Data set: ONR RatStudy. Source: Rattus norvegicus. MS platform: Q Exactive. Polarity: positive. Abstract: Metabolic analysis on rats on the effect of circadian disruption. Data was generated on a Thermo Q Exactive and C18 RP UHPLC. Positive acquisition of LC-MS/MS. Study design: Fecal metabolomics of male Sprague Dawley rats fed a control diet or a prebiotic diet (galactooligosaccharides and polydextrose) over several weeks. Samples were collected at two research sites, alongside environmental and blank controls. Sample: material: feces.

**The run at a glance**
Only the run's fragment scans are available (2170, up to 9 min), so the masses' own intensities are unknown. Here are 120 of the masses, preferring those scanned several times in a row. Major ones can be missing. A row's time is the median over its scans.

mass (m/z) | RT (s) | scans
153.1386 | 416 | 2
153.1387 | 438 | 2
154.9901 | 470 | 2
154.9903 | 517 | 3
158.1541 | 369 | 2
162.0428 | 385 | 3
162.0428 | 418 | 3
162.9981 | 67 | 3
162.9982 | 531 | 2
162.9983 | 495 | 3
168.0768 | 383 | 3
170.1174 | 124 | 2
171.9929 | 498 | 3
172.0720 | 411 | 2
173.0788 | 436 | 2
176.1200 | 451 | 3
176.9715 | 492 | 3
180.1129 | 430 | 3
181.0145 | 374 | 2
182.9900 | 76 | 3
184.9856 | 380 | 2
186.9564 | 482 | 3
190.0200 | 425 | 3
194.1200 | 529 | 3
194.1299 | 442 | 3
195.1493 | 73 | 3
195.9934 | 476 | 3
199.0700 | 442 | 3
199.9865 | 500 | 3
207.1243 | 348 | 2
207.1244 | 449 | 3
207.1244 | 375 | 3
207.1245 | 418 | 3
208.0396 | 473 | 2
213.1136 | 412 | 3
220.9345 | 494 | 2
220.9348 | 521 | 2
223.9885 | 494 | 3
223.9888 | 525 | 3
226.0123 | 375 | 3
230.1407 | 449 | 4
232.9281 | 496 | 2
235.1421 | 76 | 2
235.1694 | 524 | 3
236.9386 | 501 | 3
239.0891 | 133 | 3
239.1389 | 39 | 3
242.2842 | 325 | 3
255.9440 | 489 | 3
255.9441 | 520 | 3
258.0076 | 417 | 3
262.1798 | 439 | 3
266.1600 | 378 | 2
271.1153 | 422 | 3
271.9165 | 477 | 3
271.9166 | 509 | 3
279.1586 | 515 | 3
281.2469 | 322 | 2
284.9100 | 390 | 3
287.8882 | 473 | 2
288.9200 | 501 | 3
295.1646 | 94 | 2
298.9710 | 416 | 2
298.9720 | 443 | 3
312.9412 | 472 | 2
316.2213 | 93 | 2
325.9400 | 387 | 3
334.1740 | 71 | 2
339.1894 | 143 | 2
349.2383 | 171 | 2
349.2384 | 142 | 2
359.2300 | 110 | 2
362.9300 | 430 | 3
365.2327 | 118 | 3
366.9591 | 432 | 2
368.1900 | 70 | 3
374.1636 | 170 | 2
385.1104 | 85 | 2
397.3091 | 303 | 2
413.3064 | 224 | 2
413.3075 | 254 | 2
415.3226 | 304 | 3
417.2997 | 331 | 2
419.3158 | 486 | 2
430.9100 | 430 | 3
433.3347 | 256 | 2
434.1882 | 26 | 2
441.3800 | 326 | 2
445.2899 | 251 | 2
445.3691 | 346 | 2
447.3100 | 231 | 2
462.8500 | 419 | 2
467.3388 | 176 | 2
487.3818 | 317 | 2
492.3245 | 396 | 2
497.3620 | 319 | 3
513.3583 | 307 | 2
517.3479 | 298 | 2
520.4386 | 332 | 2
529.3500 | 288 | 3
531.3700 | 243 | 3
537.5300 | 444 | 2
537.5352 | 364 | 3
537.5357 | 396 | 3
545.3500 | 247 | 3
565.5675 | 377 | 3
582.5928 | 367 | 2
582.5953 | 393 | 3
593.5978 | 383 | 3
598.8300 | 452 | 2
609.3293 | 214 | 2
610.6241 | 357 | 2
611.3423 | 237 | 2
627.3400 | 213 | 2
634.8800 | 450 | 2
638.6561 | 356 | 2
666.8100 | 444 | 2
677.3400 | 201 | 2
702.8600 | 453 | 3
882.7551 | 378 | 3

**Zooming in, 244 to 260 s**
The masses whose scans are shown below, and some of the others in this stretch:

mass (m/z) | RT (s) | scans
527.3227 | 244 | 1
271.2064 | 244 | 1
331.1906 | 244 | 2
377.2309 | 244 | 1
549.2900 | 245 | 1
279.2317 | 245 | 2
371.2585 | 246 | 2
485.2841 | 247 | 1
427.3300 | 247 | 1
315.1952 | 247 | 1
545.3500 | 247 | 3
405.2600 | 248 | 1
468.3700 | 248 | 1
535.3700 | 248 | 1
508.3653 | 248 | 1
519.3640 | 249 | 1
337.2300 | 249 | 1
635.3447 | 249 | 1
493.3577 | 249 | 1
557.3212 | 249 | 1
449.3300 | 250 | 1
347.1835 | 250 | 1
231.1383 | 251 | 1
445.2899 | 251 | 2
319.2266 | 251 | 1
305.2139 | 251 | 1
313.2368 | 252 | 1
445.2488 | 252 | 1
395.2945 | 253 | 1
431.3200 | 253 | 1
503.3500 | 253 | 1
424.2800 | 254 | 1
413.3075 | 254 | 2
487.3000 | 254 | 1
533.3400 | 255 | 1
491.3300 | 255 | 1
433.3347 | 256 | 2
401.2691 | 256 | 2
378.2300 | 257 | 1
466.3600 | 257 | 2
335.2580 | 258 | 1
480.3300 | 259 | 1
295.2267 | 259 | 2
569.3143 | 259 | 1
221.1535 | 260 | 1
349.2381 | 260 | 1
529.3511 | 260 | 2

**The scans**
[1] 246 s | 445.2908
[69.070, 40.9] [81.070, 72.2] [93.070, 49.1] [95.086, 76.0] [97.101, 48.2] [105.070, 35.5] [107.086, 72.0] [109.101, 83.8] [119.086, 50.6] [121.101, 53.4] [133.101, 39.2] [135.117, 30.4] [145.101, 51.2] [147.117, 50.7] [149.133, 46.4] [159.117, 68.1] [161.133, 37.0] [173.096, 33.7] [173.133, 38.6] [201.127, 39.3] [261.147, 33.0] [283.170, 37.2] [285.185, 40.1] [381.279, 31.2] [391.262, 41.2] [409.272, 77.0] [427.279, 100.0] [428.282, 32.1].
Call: Tentative formulas, best first: C22H41N2O7+, score 0.73. Top candidate: [M+H]+ of C22H40N2O7. Assuming C22H41N2O7+: fragments: 427.279 C22H39N2O6+, 409.272 C22H37N2O5+, 285.185 C19H25O2+, 283.170 C19H23O2+, 201.127 C14H17O+, 173.133 C13H17+, 173.096 C12H13O+, 161.133 C12H17+, 159.117 C12H15+, 149.133 C11H17+, 147.117 C11H15+, 145.101 C11H13+, 135.117 C10H15+, 133.101 C10H13+, 121.101 C9H13+, 119.086 C9H11+, 109.101 C8H13+, 107.086 C8H11+, 105.070 C8H9+, 97.101 C7H13+, 95.086 C7H11+, 93.070 C7H9+, 81.070 C6H9+, 69.070 C5H9+. Mass differences fit H2O to 427.279.

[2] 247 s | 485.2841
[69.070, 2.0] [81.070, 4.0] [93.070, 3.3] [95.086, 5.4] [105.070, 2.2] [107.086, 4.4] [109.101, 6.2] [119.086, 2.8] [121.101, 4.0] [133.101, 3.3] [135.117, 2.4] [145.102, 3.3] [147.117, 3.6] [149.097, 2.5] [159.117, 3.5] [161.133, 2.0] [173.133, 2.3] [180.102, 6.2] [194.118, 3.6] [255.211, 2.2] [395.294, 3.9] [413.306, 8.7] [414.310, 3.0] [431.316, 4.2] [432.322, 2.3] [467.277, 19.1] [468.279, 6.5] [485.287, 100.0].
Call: Likely formula C27H42O6 ([M+Na]+, ion C27H42NaO6+). A better scan would help confirm this. Confidence 0.74.
Annotated peaks:
  69.070 = C5H9+
  81.070 = C6H9+
  93.070 = C7H9+
  95.086 = C7H11+
  105.070 = C8H9+
  107.086 = C8H11+
  109.101 = C8H13+
  119.086 = C9H11+
  121.101 = C9H13+
  133.101 = C10H13+
  135.117 = C10H15+
  145.102 = C11H13+
  147.117 = C11H15+
  149.097 = C10H13O+
  159.117 = C12H15+
  161.133 = C12H17+
  173.133 = C13H17+
  255.211 = C19H27+
  467.277 = C27H40NaO5+ loss of H2O
  485.287 = precursor

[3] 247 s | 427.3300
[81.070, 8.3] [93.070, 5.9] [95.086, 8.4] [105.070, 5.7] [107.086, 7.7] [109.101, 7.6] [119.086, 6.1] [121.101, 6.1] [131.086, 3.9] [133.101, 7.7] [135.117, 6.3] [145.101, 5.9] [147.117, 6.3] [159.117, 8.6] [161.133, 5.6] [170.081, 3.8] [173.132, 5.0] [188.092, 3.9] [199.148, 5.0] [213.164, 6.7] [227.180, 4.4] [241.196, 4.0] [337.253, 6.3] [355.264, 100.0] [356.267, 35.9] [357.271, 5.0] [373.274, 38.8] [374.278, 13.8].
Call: By mass alone: 161.133 C12H17+, 159.117 C12H15+, 147.117 C11H15+, 145.101 C11H13+, 135.117 C10H15+, 133.101 C10H13+, 121.101 C9H13+, 119.086 C9H11+, 109.101 C8H13+, 107.086 C8H11+, 105.070 C8H9+, 95.086 C7H11+, 93.070 C7H9+, 81.070 C6H9+.

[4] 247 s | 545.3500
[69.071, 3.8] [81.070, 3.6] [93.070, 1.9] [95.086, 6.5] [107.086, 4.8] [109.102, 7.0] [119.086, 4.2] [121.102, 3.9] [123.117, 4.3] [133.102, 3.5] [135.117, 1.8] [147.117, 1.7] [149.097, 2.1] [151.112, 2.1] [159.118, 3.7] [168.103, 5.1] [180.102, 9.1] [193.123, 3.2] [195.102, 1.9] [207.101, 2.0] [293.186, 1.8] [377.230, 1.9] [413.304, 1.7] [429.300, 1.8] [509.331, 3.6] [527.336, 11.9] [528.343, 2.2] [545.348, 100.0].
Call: Tentative formulas, best first: C33H45N4O3+, score 0.13. Mass differences fit 2 H2O to 509.331. By mass alone: 159.118 C12H15+, 151.112 C10H15O+, 149.097 C10H13O+, 147.117 C11H15+, 135.117 C10H15+, 133.102 C10H13+, 123.117 C9H15+, 121.102 C9H13+, 119.086 C9H11+, 109.102 C8H13+, 107.086 C8H11+, 95.086 C7H11+, 93.070 C7H9+, 81.070 C6H9+, 69.071 C5H9+.

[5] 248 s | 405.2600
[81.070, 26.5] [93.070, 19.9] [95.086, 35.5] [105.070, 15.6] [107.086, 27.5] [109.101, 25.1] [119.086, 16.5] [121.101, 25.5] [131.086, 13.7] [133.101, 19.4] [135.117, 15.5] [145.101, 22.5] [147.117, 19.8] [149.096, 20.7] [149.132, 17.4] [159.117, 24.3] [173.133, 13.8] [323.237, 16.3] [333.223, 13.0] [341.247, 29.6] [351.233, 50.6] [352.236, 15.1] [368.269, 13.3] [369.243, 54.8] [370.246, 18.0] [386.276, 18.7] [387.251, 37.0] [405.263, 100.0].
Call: Ion formula probably C22H38NaO5+. A better scan would help confirm this. Confidence 0.83.
Annotated peaks:
  81.070 = C6H9+
  93.070 = C7H9+
  95.086 = C7H11+
  105.070 = C8H9+
  107.086 = C8H11+
  109.101 = C8H13+
  119.086 = C9H11+
  121.101 = C9H13+
  131.086 = C10H11+
  133.101 = C10H13+
  135.117 = C10H15+
  145.101 = C11H13+
  147.117 = C11H15+
  149.096 = C10H13O+
  149.132 = C11H17+
  159.117 = C12H15+
  173.133 = C13H17+
  341.247 = C21H34NaO2+ loss of CH2O2 + H2O
  387.251 = C22H36NaO4+ loss of H2O
  405.263 = precursor

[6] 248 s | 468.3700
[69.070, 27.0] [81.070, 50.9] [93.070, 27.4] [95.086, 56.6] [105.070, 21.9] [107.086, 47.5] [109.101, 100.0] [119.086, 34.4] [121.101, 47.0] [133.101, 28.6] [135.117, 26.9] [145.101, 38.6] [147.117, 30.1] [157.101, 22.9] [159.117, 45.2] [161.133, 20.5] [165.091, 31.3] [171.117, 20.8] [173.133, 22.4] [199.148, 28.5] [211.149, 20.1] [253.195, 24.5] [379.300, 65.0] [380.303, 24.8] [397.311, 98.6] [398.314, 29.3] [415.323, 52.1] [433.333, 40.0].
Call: Likely formula C27H46O5 ([M+NH4]+, ion C27H50NO5+). Confidence 0.96. Likely class: Steroids and steroid derivatives.
Annotated peaks:
  69.070 = C5H9+
  81.070 = C6H9+
  93.070 = C7H9+
  95.086 = C7H11+
  105.070 = C8H9+
  107.086 = C8H11+
  109.101 = C8H13+
  119.086 = C9H11+
  121.101 = C9H13+
  133.101 = C10H13+
  135.117 = C10H15+
  145.101 = C11H13+
  147.117 = C11H15+
  157.101 = C12H13+
  159.117 = C12H15+
  161.133 = C12H17+
  165.091 = C10H13O2+
  171.117 = C13H15+
  173.133 = C13H17+
  199.148 = C15H19+
  211.149 = C16H19+
  253.195 = C19H25+
  379.300 = C27H39O+
  397.311 = C27H41O2+
  415.323 = C27H43O3+ loss of 2 H2O + NH3
  433.333 = C27H45O4+ loss of H2O + NH3

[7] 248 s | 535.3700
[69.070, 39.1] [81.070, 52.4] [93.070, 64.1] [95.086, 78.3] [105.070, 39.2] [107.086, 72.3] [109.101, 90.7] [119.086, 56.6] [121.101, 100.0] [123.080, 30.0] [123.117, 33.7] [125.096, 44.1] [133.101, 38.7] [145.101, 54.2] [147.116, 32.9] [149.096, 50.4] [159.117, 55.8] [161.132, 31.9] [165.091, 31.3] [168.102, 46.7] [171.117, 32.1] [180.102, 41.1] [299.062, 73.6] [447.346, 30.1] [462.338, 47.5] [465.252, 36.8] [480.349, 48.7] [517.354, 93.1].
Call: By mass alone: 171.117 C13H15+, 161.132 C12H17+, 159.117 C12H15+, 149.096 C10H13O+, 147.116 C11H15+, 145.101 C11H13+, 133.101 C10H13+, 123.117 C9H15+, 121.101 C9H13+, 119.086 C9H11+, 109.101 C8H13+, 107.086 C8H11+, 105.070 C8H9+, 95.086 C7H11+, 93.070 C7H9+, 81.070 C6H9+, 69.070 C5H9+.

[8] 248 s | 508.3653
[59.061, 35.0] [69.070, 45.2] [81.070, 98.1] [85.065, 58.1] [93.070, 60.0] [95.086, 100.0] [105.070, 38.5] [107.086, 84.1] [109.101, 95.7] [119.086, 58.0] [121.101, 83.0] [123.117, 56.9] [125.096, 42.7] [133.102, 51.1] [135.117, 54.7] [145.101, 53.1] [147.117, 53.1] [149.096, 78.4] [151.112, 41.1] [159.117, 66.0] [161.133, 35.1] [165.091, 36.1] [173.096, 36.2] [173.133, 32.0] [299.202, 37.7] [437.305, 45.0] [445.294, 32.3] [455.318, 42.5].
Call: Ion formula probably C29H50NO6+. A better scan would help confirm this. Confidence 0.74.
Annotated peaks:
  69.070 = C5H9+
  81.070 = C6H9+
  85.065 = C5H9O+
  93.070 = C7H9+
  95.086 = C7H11+
  105.070 = C8H9+
  107.086 = C8H11+
  109.101 = C8H13+
  119.086 = C9H11+
  121.101 = C9H13+
  123.117 = C9H15+
  125.096 = C8H13O+
  133.102 = C10H13+
  135.117 = C10H15+
  145.101 = C11H13+
  147.117 = C11H15+
  149.096 = C10H13O+
  151.112 = C10H15O+
  159.117 = C12H15+
  161.133 = C12H17+
  165.091 = C10H13O2+
  173.096 = C12H13O+
  173.133 = C13H17+
  437.305 = C29H41O3+
  445.294 = C27H41O5+
  455.318 = C29H43O4+ loss of 2 H2O + NH3

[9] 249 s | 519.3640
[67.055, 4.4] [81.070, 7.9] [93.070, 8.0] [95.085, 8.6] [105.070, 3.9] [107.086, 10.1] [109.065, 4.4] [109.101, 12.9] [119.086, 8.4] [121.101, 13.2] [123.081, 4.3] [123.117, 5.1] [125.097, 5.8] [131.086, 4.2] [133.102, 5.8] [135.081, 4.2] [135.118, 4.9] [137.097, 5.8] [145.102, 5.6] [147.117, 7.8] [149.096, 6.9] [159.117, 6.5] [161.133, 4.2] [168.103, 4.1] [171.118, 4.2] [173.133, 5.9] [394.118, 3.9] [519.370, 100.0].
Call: Ion formula probably C29H52NaO6+. A better scan would help confirm this. Confidence 0.72.
Annotated peaks:
  67.055 = C5H7+
  81.070 = C6H9+
  93.070 = C7H9+
  95.085 = C7H11+
  105.070 = C8H9+
  107.086 = C8H11+
  109.065 = C7H9O+
  109.101 = C8H13+
  119.086 = C9H11+
  121.101 = C9H13+
  123.081 = C8H11O+
  123.117 = C9H15+
  125.097 = C8H13O+
  131.086 = C10H11+
  133.102 = C10H13+
  135.081 = C9H11O+
  135.118 = C10H15+
  137.097 = C9H13O+
  145.102 = C11H13+
  147.117 = C11H15+
  149.096 = C10H13O+
  159.117 = C12H15+
  161.133 = C12H17+
  171.118 = C13H15+
  173.133 = C13H17+
  519.370 = precursor

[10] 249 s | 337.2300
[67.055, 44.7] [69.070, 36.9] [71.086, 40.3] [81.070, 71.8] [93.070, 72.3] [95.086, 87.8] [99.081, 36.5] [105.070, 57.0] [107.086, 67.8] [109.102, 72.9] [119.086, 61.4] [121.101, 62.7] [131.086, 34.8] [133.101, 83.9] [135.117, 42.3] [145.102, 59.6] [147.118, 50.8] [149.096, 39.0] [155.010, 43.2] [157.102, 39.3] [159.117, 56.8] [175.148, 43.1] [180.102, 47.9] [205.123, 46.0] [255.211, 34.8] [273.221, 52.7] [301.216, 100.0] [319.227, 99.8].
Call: By mass alone: 159.117 C12H15+, 157.102 C12H13+, 147.118 C11H15+, 145.102 C11H13+, 135.117 C10H15+, 133.101 C10H13+, 131.086 C10H11+, 121.101 C9H13+, 119.086 C9H11+, 109.102 C8H13+, 107.086 C8H11+, 105.070 C8H9+, 95.086 C7H11+, 93.070 C7H9+, 81.070 C6H9+, 71.086 C5H11+, 69.070 C5H9+, 67.055 C5H7+.

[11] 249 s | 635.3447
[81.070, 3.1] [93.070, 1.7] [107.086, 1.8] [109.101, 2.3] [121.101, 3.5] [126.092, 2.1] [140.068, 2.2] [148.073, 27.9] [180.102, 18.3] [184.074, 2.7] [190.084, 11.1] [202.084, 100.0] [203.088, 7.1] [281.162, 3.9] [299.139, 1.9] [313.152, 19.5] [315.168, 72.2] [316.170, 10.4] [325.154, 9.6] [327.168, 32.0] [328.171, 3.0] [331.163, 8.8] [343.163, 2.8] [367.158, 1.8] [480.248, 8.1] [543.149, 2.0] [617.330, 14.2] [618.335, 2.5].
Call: Ion formula probably C33H48N4NaO7+. Confidence 0.69.
Annotated peaks:
  148.073 = C7H11NNaO+
  180.102 = C10H14NO2+
  190.084 = C9H13NNaO2+
  202.084 = C10H13NNaO2+
  617.330 = C33H46N4NaO6+ loss of H2O

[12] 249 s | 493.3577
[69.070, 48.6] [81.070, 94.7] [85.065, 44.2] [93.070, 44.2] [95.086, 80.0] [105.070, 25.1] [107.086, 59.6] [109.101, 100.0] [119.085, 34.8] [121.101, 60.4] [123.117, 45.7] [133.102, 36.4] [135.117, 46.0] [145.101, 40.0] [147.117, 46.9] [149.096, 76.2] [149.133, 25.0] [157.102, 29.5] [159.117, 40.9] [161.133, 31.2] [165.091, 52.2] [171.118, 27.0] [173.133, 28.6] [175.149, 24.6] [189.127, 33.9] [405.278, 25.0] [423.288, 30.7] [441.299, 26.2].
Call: By mass alone: 173.133 C13H17+, 171.118 C13H15+, 161.133 C12H17+, 159.117 C12H15+, 157.102 C12H13+, 149.133 C11H17+, 147.117 C11H15+, 145.101 C11H13+, 135.117 C10H15+, 133.102 C10H13+, 123.117 C9H15+, 121.101 C9H13+, 119.085 C9H11+, 109.101 C8H13+, 107.086 C8H11+, 105.070 C8H9+, 95.086 C7H11+, 93.070 C7H9+, 81.070 C6H9+, 69.070 C5H9+.

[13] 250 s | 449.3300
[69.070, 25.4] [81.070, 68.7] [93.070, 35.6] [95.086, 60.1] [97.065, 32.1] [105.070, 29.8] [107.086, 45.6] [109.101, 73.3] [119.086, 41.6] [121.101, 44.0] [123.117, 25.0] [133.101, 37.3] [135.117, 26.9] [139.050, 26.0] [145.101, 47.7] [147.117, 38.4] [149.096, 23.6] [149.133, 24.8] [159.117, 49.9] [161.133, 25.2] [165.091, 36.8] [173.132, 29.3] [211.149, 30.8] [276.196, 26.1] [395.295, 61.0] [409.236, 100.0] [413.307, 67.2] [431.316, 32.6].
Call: By mass alone: 173.132 C13H17+, 161.133 C12H17+, 159.117 C12H15+, 149.133 C11H17+, 147.117 C11H15+, 145.101 C11H13+, 139.050 C6H7N2O2+, 135.117 C10H15+, 133.101 C10H13+, 123.117 C9H15+, 121.101 C9H13+, 119.086 C9H11+, 109.101 C8H13+, 107.086 C8H11+, 105.070 C8H9+, 95.086 C7H11+, 93.070 C7H9+, 81.070 C6H9+, 69.070 C5H9+.

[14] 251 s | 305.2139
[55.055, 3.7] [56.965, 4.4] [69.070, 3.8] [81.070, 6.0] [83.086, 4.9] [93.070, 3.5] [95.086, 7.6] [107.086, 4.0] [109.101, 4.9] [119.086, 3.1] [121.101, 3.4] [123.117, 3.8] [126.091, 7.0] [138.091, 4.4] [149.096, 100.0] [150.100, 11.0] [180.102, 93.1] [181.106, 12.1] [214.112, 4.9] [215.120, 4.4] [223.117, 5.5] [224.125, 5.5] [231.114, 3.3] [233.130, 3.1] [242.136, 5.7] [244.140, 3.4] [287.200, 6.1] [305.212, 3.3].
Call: Likely formula C19H28O3 ([M+H]+, ion C19H29O3+). Much of the strong signal is not assigned to this ion.

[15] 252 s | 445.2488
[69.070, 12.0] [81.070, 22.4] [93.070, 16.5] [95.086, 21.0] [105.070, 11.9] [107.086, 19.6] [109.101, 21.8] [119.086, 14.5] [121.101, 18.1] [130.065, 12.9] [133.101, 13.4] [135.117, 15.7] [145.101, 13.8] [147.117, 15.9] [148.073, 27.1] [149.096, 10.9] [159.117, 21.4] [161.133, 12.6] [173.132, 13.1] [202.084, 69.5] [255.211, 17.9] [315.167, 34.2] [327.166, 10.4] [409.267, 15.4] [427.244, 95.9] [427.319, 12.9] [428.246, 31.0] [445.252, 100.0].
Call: By mass alone: 173.132 C13H17+, 161.133 C12H17+, 159.117 C12H15+, 147.117 C11H15+, 145.101 C11H13+, 135.117 C10H15+, 133.101 C10H13+, 130.065 C9H8N+, 121.101 C9H13+, 119.086 C9H11+, 109.101 C8H13+, 107.086 C8H11+, 105.070 C8H9+, 95.086 C7H11+, 93.070 C7H9+, 81.070 C6H9+, 69.070 C5H9+.

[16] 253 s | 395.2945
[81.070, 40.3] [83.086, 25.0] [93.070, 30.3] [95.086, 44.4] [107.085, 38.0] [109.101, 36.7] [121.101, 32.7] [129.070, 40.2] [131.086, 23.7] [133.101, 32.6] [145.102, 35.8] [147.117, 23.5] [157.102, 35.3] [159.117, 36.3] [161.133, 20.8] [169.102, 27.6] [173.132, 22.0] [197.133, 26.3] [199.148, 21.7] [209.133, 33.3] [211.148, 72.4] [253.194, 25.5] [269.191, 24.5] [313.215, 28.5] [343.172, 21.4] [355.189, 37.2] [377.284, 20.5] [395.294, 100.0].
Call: Composition C27H39O2+; not identified further. Confidence 0.99. Likely class: Steroids and steroid derivatives.
Annotated peaks:
  81.070 = C6H9+
  83.086 = C6H11+
  93.070 = C7H9+
  95.086 = C7H11+
  107.085 = C8H11+
  109.101 = C8H13+
  121.101 = C9H13+
  129.070 = C10H9+
  131.086 = C10H11+
  133.101 = C10H13+
  145.102 = C11H13+
  147.117 = C11H15+
  157.102 = C12H13+
  159.117 = C12H15+
  161.133 = C12H17+
  169.102 = C13H13+
  173.132 = C13H17+
  197.133 = C15H17+ loss of C12H22O2
  199.148 = C15H19+ loss of C12H20O2
  209.133 = C16H17+ loss of C11H22O2
  211.148 = C16H19+ loss of C11H20O2
  253.194 = C19H25+ loss of C8H14O2
  269.191 = C19H25O+ loss of C8H14O
  313.215 = C21H29O2+ loss of C6H10
  377.284 = C27H37O+ loss of H2O
  395.294 = precursor

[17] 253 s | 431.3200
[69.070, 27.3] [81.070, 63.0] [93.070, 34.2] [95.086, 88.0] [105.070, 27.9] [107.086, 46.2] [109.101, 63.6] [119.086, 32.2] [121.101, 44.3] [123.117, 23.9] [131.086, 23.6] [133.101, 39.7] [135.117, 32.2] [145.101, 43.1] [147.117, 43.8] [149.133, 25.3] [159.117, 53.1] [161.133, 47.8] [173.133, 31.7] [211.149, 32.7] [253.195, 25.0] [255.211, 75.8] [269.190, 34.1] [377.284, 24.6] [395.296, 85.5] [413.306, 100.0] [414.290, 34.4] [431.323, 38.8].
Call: By mass alone: 173.133 C13H17+, 161.133 C12H17+, 159.117 C12H15+, 149.133 C11H17+, 147.117 C11H15+, 145.101 C11H13+, 135.117 C10H15+, 133.101 C10H13+, 131.086 C10H11+, 123.117 C9H15+, 121.101 C9H13+, 119.086 C9H11+, 109.101 C8H13+, 107.086 C8H11+, 105.070 C8H9+, 95.086 C7H11+, 93.070 C7H9+, 81.070 C6H9+, 69.070 C5H9+.

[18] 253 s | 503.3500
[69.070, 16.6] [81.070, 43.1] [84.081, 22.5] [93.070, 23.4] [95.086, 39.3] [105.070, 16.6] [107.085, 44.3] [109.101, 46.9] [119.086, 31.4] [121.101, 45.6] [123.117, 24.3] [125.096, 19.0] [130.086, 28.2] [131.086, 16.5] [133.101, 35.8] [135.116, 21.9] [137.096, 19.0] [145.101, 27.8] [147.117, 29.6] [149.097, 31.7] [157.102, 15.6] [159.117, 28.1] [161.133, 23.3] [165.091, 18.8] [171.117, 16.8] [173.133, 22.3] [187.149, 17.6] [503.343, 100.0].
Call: Tentative formulas, best first: C26H51N2O5S+, score 0.14. By mass alone: 173.133 C13H17+, 171.117 C13H15+, 161.133 C12H17+, 159.117 C12H15+, 157.102 C12H13+, 149.097 C10H13O+, 147.117 C11H15+, 145.101 C11H13+, 135.116 C10H15+, 133.101 C10H13+, 131.086 C10H11+, 123.117 C9H15+, 121.101 C9H13+, 119.086 C9H11+, 109.101 C8H13+, 107.085 C8H11+, 105.070 C8H9+, 95.086 C7H11+, 93.070 C7H9+, 84.081 C5H10N+, 81.070 C6H9+, 69.070 C5H9+. Possible markers: 84.081 (lysine or pipecolate immonium).

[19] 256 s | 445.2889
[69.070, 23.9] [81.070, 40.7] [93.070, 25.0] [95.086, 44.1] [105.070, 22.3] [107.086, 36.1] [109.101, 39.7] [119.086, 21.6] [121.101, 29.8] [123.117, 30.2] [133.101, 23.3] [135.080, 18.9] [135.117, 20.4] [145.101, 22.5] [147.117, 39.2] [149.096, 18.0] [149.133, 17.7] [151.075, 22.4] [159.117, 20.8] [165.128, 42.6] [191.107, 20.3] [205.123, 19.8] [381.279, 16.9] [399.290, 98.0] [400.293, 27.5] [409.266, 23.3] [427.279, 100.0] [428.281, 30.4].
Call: Mass differences fit H2O to 427.279. By mass alone: 159.117 C12H15+, 149.133 C11H17+, 147.117 C11H15+, 145.101 C11H13+, 135.117 C10H15+, 133.101 C10H13+, 123.117 C9H15+, 121.101 C9H13+, 119.086 C9H11+, 109.101 C8H13+, 107.086 C8H11+, 105.070 C8H9+, 95.086 C7H11+, 93.070 C7H9+, 81.070 C6H9+, 69.070 C5H9+.

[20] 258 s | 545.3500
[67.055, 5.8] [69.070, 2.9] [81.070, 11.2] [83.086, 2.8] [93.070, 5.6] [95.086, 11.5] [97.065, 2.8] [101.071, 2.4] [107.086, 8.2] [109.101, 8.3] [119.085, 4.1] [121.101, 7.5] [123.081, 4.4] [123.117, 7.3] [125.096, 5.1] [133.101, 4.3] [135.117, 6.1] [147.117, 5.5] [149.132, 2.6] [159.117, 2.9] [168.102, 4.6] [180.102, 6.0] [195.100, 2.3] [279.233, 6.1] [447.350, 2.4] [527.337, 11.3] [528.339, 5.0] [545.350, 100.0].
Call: Ion formula probably C32H49O7+. A better scan would help confirm this. Confidence 0.80.
Annotated peaks:
  67.055 = C5H7+
  69.070 = C5H9+
  81.070 = C6H9+
  83.086 = C6H11+
  93.070 = C7H9+
  95.086 = C7H11+
  97.065 = C6H9O+
  107.086 = C8H11+
  109.101 = C8H13+
  119.085 = C9H11+
  121.101 = C9H13+
  123.081 = C8H11O+
  123.117 = C9H15+
  125.096 = C8H13O+
  133.101 = C10H13+
  135.117 = C10H15+
  147.117 = C11H15+
  149.132 = C11H17+
  159.117 = C12H15+
  279.233 = C18H31O2+
  447.350 = C28H47O4+ loss of C4H2O3
  527.337 = C32H47O6+ loss of H2O
  545.350 = precursor

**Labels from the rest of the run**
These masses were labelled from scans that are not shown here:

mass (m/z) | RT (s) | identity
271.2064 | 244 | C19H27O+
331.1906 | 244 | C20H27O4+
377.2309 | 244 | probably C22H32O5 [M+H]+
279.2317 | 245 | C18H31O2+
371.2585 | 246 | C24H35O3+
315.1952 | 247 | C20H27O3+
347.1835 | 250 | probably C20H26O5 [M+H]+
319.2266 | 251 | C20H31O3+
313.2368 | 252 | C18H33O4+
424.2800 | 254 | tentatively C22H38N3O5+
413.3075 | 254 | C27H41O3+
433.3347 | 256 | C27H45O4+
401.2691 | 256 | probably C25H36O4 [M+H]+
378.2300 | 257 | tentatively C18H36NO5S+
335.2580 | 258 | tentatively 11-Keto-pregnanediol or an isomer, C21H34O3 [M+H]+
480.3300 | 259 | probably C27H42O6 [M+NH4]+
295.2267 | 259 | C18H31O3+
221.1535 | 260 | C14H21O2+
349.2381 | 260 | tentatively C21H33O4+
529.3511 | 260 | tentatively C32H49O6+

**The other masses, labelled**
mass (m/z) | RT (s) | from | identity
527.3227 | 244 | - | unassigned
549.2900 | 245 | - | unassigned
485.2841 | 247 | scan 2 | probably C27H42O6 [M+Na]+
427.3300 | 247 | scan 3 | unassigned
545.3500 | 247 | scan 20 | tentatively C32H49O7+
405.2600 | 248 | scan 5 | tentatively C22H38NaO5+
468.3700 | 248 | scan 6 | probably C27H46O5 [M+NH4]+
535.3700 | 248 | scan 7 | unassigned
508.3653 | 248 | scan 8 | tentatively C29H50NO6+
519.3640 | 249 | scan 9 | tentatively C29H52NaO6+
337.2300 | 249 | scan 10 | unassigned
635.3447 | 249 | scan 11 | tentatively C33H48N4NaO7+
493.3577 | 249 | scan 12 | unassigned
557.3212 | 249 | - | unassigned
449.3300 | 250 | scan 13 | unassigned
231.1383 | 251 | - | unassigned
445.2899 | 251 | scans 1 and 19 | unassigned
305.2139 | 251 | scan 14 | probably C19H28O3 [M+H]+ (the spectrum may be mixed)
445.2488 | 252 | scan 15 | unassigned
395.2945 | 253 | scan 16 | C27H39O2+
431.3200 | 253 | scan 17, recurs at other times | unassigned (perhaps background, or a peak's tail)
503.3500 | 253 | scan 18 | unassigned
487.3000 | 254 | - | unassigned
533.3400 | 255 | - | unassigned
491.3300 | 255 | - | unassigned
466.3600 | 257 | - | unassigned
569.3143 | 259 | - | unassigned